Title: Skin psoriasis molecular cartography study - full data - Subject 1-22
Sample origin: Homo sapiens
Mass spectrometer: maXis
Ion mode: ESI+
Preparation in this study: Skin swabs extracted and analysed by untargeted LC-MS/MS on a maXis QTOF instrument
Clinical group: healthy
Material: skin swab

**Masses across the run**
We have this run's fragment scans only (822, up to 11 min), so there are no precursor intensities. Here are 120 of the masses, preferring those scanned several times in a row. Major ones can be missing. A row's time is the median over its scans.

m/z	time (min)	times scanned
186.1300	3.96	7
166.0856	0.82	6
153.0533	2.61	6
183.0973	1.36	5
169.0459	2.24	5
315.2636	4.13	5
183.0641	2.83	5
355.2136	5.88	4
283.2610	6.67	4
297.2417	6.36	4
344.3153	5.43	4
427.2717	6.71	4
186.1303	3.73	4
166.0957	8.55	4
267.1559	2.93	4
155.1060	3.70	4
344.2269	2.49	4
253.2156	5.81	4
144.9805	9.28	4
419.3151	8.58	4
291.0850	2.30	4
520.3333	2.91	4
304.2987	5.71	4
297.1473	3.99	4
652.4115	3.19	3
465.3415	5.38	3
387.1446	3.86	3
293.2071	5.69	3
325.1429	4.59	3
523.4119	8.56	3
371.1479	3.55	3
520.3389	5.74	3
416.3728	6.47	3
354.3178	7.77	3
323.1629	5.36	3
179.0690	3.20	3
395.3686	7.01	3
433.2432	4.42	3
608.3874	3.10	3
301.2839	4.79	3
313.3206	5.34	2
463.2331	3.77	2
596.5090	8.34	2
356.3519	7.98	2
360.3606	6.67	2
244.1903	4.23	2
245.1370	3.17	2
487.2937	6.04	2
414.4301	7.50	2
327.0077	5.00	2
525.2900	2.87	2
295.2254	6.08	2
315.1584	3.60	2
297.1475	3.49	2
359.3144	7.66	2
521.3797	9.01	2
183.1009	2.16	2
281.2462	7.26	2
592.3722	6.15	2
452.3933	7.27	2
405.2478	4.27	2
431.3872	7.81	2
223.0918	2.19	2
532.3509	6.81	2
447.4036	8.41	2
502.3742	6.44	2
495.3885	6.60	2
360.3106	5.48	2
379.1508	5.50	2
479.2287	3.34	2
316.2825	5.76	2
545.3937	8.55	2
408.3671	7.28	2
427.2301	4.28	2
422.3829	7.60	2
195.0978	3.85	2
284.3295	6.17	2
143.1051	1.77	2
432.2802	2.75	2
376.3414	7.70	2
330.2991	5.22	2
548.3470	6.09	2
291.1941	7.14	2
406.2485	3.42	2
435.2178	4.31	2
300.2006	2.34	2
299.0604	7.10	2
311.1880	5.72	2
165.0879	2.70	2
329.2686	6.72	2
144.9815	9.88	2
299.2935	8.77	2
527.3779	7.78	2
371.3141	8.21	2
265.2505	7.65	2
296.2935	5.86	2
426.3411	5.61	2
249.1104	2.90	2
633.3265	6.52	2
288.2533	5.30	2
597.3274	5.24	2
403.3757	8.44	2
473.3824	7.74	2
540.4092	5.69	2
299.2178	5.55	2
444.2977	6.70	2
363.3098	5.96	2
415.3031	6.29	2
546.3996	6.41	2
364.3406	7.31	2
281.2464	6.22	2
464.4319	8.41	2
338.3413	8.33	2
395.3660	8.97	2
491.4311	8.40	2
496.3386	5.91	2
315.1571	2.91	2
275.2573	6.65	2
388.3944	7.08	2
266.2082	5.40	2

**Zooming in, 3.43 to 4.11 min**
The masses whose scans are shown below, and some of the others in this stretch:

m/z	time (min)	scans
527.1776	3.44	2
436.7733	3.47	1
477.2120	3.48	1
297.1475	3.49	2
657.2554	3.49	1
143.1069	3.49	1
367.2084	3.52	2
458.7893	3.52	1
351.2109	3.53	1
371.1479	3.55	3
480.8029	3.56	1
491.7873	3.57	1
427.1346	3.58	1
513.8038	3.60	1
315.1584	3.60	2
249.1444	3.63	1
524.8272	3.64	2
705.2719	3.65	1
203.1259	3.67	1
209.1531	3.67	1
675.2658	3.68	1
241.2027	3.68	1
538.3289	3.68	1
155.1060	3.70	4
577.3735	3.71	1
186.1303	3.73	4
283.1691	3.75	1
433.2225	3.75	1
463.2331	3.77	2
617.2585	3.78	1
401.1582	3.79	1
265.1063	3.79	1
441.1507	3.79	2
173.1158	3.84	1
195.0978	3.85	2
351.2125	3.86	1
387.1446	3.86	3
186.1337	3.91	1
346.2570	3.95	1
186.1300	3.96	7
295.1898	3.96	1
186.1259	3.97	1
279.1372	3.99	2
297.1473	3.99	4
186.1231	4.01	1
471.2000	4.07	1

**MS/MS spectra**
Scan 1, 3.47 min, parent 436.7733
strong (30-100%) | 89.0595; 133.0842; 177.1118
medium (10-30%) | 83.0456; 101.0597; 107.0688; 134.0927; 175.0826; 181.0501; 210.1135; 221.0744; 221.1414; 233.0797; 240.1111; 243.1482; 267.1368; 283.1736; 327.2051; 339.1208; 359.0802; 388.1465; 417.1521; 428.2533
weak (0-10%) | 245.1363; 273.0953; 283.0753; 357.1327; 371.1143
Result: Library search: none. No formula scored well. By mass alone: 107.0688 C4H11O3+, 89.0595 C4H9O2+. Often a marker: 89.0595 (polyethylene glycol unit); isomers are possible.

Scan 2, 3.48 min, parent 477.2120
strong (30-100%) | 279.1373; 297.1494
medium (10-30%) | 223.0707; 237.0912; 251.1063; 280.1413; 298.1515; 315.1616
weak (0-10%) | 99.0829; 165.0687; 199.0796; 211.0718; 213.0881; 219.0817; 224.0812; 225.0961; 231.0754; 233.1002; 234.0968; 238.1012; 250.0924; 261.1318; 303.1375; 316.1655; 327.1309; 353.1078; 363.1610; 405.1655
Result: Likely formula C25H32O9 ([M+H]+, ion C25H33O9+). Estimated probability 0.96.
Fragment ions: m/z 297.1494 C19H21O3+ | m/z 279.1373 C19H19O2+ | m/z 261.1318 C12H21O6+ | m/z 251.1063 C17H15O2+ | m/z 237.0912 C16H13O2+ | m/z 225.0961 C8H17O7+ | m/z 199.0796 C6H15O7+

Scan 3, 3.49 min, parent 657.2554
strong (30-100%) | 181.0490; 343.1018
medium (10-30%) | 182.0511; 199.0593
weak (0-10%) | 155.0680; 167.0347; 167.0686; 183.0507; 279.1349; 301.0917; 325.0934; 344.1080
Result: Best ion formula, uncertain: C34H41O13+. Estimated probability 0.83.
Fragment ions: m/z 343.1018 C15H19O9+ | m/z 199.0593 C9H11O5+ | m/z 181.0490 C9H9O4+

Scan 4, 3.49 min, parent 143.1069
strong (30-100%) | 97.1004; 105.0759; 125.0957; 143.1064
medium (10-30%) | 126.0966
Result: Likely formula C8H14O2 ([M+H]+, ion C8H15O2+). Estimated probability 0.89.
Fragment ions: m/z 143.1064 C8H15O2+ precursor | m/z 125.0957 C8H13O+ | m/z 97.1004 C7H13+
Chance of each structure for C8H14O2 [M+H]+: 2,4-dimethyl-5-oxohexanal, CC(=O)C(C)CC(C)C=O: 10% | 6,7-dimethyloxepan-2-one, CC1CCCC(=O)OC1C: 6% | CCCC1CCCC(=O)O1: 5% | gamma-Octanolactone, CCCCC1CCC(=O)O1: 5% | other: 74%

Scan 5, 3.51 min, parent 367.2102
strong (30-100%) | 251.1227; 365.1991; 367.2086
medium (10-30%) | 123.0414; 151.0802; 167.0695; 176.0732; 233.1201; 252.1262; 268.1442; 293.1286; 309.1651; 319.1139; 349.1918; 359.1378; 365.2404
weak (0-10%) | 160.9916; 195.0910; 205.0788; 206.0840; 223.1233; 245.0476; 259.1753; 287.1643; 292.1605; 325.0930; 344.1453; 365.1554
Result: Best ion formula, uncertain: C18H32NaO6+. A better scan would help confirm this.

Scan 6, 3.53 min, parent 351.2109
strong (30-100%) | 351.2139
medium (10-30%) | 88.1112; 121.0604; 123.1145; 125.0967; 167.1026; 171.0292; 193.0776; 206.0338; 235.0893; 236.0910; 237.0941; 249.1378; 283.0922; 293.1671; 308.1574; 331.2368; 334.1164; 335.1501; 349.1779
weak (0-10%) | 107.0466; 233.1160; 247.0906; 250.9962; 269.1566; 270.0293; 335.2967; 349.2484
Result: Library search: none. No formula scored well. By mass alone: 125.0967 C8H13O+, 88.1112 C5H14N+.

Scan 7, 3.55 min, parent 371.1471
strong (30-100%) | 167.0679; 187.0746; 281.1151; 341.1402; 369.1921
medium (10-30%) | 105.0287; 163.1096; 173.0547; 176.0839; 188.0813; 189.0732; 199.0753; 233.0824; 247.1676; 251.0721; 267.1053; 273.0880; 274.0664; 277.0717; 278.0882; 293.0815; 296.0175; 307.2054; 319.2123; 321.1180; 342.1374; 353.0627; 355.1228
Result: Best ion formula, uncertain: C21H23O6+. A better scan would help confirm this. Some main peaks are unassigned, so the spectrum may be mixed.

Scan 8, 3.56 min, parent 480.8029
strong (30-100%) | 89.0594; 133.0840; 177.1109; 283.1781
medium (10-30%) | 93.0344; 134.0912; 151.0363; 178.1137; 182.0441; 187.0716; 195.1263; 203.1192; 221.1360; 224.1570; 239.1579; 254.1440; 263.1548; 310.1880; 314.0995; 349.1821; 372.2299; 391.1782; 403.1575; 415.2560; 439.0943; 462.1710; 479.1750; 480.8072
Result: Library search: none. No formula scored well. By mass alone: 93.0344 C6H5O+, 89.0594 C4H9O2+. Often a marker: 89.0594 (polyethylene glycol unit); isomers are possible.

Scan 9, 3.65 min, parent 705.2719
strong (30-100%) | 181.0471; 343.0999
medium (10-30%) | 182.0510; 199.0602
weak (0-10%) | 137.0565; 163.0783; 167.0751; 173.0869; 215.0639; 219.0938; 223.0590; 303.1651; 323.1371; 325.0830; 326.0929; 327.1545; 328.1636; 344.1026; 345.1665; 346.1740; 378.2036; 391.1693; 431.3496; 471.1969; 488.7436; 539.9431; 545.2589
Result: The ion is C35H45O15+. Some main peaks are unassigned, so the spectrum may be mixed.

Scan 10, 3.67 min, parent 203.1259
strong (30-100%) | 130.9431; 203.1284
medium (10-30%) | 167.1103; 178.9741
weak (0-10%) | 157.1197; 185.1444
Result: Best ion formula, uncertain: C10H19O4+. A better scan would help confirm this.

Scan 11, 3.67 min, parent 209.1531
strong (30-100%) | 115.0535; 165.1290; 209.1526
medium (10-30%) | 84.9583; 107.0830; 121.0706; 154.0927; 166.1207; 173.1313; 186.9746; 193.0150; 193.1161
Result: The ion is C13H21O2+. A better scan would help confirm this.

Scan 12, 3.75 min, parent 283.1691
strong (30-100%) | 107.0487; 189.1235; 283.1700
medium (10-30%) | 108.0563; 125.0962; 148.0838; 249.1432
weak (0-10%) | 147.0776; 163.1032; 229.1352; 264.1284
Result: Likely formula C19H22O2 ([M+H]+, ion C19H23O2+). A better scan would help confirm this. Estimated probability 0.74.
Fragment ions: m/z 283.1700 C19H23O2+ precursor | m/z 125.0962 C8H13O+ | m/z 108.0563 C7H8O+• | m/z 107.0487 C7H7O+

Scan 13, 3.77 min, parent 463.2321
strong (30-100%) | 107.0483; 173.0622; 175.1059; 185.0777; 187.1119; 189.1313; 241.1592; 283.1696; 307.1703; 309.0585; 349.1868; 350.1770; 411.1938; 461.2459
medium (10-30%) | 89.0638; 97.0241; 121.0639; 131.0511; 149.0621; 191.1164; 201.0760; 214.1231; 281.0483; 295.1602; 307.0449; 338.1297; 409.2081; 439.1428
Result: The ion is C25H35O8+. A better scan would help confirm this. Some main peaks are unassigned, so the spectrum may be mixed.

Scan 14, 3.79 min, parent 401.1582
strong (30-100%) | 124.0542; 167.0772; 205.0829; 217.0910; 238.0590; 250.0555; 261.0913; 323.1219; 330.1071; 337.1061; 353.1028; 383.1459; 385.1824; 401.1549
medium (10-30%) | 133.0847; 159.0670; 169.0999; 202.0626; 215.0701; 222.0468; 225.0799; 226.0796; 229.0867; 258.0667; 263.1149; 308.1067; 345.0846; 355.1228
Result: The ion is C22H25O7+. A better scan would help confirm this. Some main peaks are unassigned, so the spectrum may be mixed.

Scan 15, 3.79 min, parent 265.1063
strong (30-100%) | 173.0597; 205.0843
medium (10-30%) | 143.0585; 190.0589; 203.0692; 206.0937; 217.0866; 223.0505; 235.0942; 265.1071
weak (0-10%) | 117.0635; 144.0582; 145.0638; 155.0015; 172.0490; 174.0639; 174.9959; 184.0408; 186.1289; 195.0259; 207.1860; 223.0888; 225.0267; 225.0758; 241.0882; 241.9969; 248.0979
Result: The ion is C14H17O5+. Estimated probability 0.99.
Fragment ions: m/z 265.1071 C14H17O5+ precursor | m/z 235.0942 C13H15O4+ | m/z 225.0758 C11H13O5+ | m/z 217.0866 C13H13O3+ | m/z 206.0937 C12H14O3+• | m/z 205.0843 C12H13O3+ | m/z 203.0692 C12H11O3+ | m/z 173.0597 C11H9O2+ | m/z 145.0638 C10H9O+

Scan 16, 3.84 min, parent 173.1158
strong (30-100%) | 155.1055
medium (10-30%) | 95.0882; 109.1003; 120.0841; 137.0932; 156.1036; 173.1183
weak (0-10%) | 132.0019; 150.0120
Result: Likely formula C9H16O3 ([M+H]+, ion C9H17O3+). A better scan would help confirm this. Estimated probability 0.73.
Fragment ions: m/z 173.1183 C9H17O3+ precursor | m/z 155.1055 C9H15O2+ | m/z 109.1003 C8H13+
Chance of each structure for C9H16O3 [M+H]+: Hexacyclonate, O=C(O)CC1(CO)CCCCC1: 21% | 8-oxo-nonanoic acid, CC(=O)CCCCCCC(=O)O: 4% | 4-oxononanoic acid, CCCCCC(=O)CCC(=O)O: 3% | other: 72%

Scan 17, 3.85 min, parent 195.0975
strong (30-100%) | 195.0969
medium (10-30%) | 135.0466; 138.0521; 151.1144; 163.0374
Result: Comes out with scan 16, and the two masses fit one molecule, C9H16O3, as [M+H]+ there and [M+Na]+ here. The ion is then C9H16NaO3+.

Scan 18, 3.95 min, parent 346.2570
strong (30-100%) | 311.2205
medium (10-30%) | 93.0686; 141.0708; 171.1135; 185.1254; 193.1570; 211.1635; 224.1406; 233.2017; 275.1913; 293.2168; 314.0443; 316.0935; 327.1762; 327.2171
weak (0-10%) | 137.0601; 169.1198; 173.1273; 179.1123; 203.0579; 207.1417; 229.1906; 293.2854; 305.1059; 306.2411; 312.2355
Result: Best ion formula, uncertain: C18H36NO5+. A better scan would help confirm this.

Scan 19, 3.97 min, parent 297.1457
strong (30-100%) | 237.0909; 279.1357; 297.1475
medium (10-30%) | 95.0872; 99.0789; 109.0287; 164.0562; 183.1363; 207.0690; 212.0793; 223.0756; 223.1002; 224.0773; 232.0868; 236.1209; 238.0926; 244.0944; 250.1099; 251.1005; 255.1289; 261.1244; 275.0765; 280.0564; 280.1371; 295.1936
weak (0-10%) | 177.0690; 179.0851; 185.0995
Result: The ion is C19H21O3+. A better scan would help confirm this.

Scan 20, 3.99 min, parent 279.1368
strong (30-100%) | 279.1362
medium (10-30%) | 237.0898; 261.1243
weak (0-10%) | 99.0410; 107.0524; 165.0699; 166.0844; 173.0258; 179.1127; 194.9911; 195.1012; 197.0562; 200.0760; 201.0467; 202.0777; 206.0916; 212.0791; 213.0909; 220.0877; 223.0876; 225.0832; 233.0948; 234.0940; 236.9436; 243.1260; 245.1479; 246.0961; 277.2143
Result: Best ion formula, uncertain: C19H19O2+. A better scan would help confirm this.

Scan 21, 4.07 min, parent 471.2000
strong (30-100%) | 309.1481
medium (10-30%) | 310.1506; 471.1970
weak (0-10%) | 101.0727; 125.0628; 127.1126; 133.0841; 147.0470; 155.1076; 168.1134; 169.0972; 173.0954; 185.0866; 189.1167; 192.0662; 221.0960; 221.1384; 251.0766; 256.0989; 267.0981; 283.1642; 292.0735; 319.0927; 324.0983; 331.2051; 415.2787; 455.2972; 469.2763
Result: Best ion formula, uncertain: C24H32NaO8+. A better scan would help confirm this. Estimated probability 0.68.
Fragment ions: m/z 471.1970 C24H32NaO8+ precursor | m/z 309.1481 C20H21O3+ | m/z 267.0981 C15H16NaO3+ | m/z 221.1384 C10H21O5+ | m/z 221.0960 C16H13O+ | m/z 173.0954 C12H13O+ | m/z 127.1126 C8H15O+

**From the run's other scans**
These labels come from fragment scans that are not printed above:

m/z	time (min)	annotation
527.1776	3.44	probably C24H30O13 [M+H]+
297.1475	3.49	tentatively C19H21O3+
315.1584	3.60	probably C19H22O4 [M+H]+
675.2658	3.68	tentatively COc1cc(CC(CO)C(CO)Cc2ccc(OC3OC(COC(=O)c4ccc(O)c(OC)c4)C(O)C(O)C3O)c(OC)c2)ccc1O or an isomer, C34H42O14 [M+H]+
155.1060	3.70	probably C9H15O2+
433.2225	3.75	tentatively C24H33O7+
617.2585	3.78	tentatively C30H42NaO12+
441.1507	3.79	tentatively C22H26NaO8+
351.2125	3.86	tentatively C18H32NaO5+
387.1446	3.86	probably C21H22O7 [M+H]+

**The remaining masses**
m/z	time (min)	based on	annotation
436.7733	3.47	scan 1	no label
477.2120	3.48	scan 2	probably C25H32O9 [M+H]+
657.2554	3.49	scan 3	tentatively C34H41O13+
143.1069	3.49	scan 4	probably C8H14O2 [M+H]+
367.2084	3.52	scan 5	tentatively C18H32NaO6+
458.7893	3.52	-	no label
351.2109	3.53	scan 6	no label
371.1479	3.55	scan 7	tentatively C21H23O6+ (the spectrum may be mixed)
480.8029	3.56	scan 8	no label
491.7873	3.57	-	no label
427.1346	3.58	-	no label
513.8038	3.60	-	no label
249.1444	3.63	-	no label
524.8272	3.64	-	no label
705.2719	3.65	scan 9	probably C35H45O15+ (the spectrum may be mixed)
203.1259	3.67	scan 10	tentatively C10H19O4+
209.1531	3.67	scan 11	probably C13H21O2+
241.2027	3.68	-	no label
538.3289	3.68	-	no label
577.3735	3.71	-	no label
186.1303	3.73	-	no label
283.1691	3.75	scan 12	probably C19H22O2 [M+H]+
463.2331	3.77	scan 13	probably C25H35O8+ (the spectrum may be mixed)
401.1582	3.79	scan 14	probably C22H25O7+ (the spectrum may be mixed)
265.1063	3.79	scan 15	C14H17O5+
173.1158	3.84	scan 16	probably C9H16O3 [M+H]+
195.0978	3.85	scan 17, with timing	probably [M+Na]+ of the molecule that gives 173.1158 (C9H16O3)
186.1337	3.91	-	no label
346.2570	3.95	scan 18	tentatively C18H36NO5+
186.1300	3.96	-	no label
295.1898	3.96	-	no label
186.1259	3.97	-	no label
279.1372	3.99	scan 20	tentatively C19H19O2+
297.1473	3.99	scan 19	probably C19H21O3+
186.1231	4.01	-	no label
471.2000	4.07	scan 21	tentatively C24H32NaO8+

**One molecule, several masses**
- At 3.84 min, 2 masses probably come from one molecule, C9H16O3: 173.1158 [M+H]+ and 195.0978 [M+Na]+.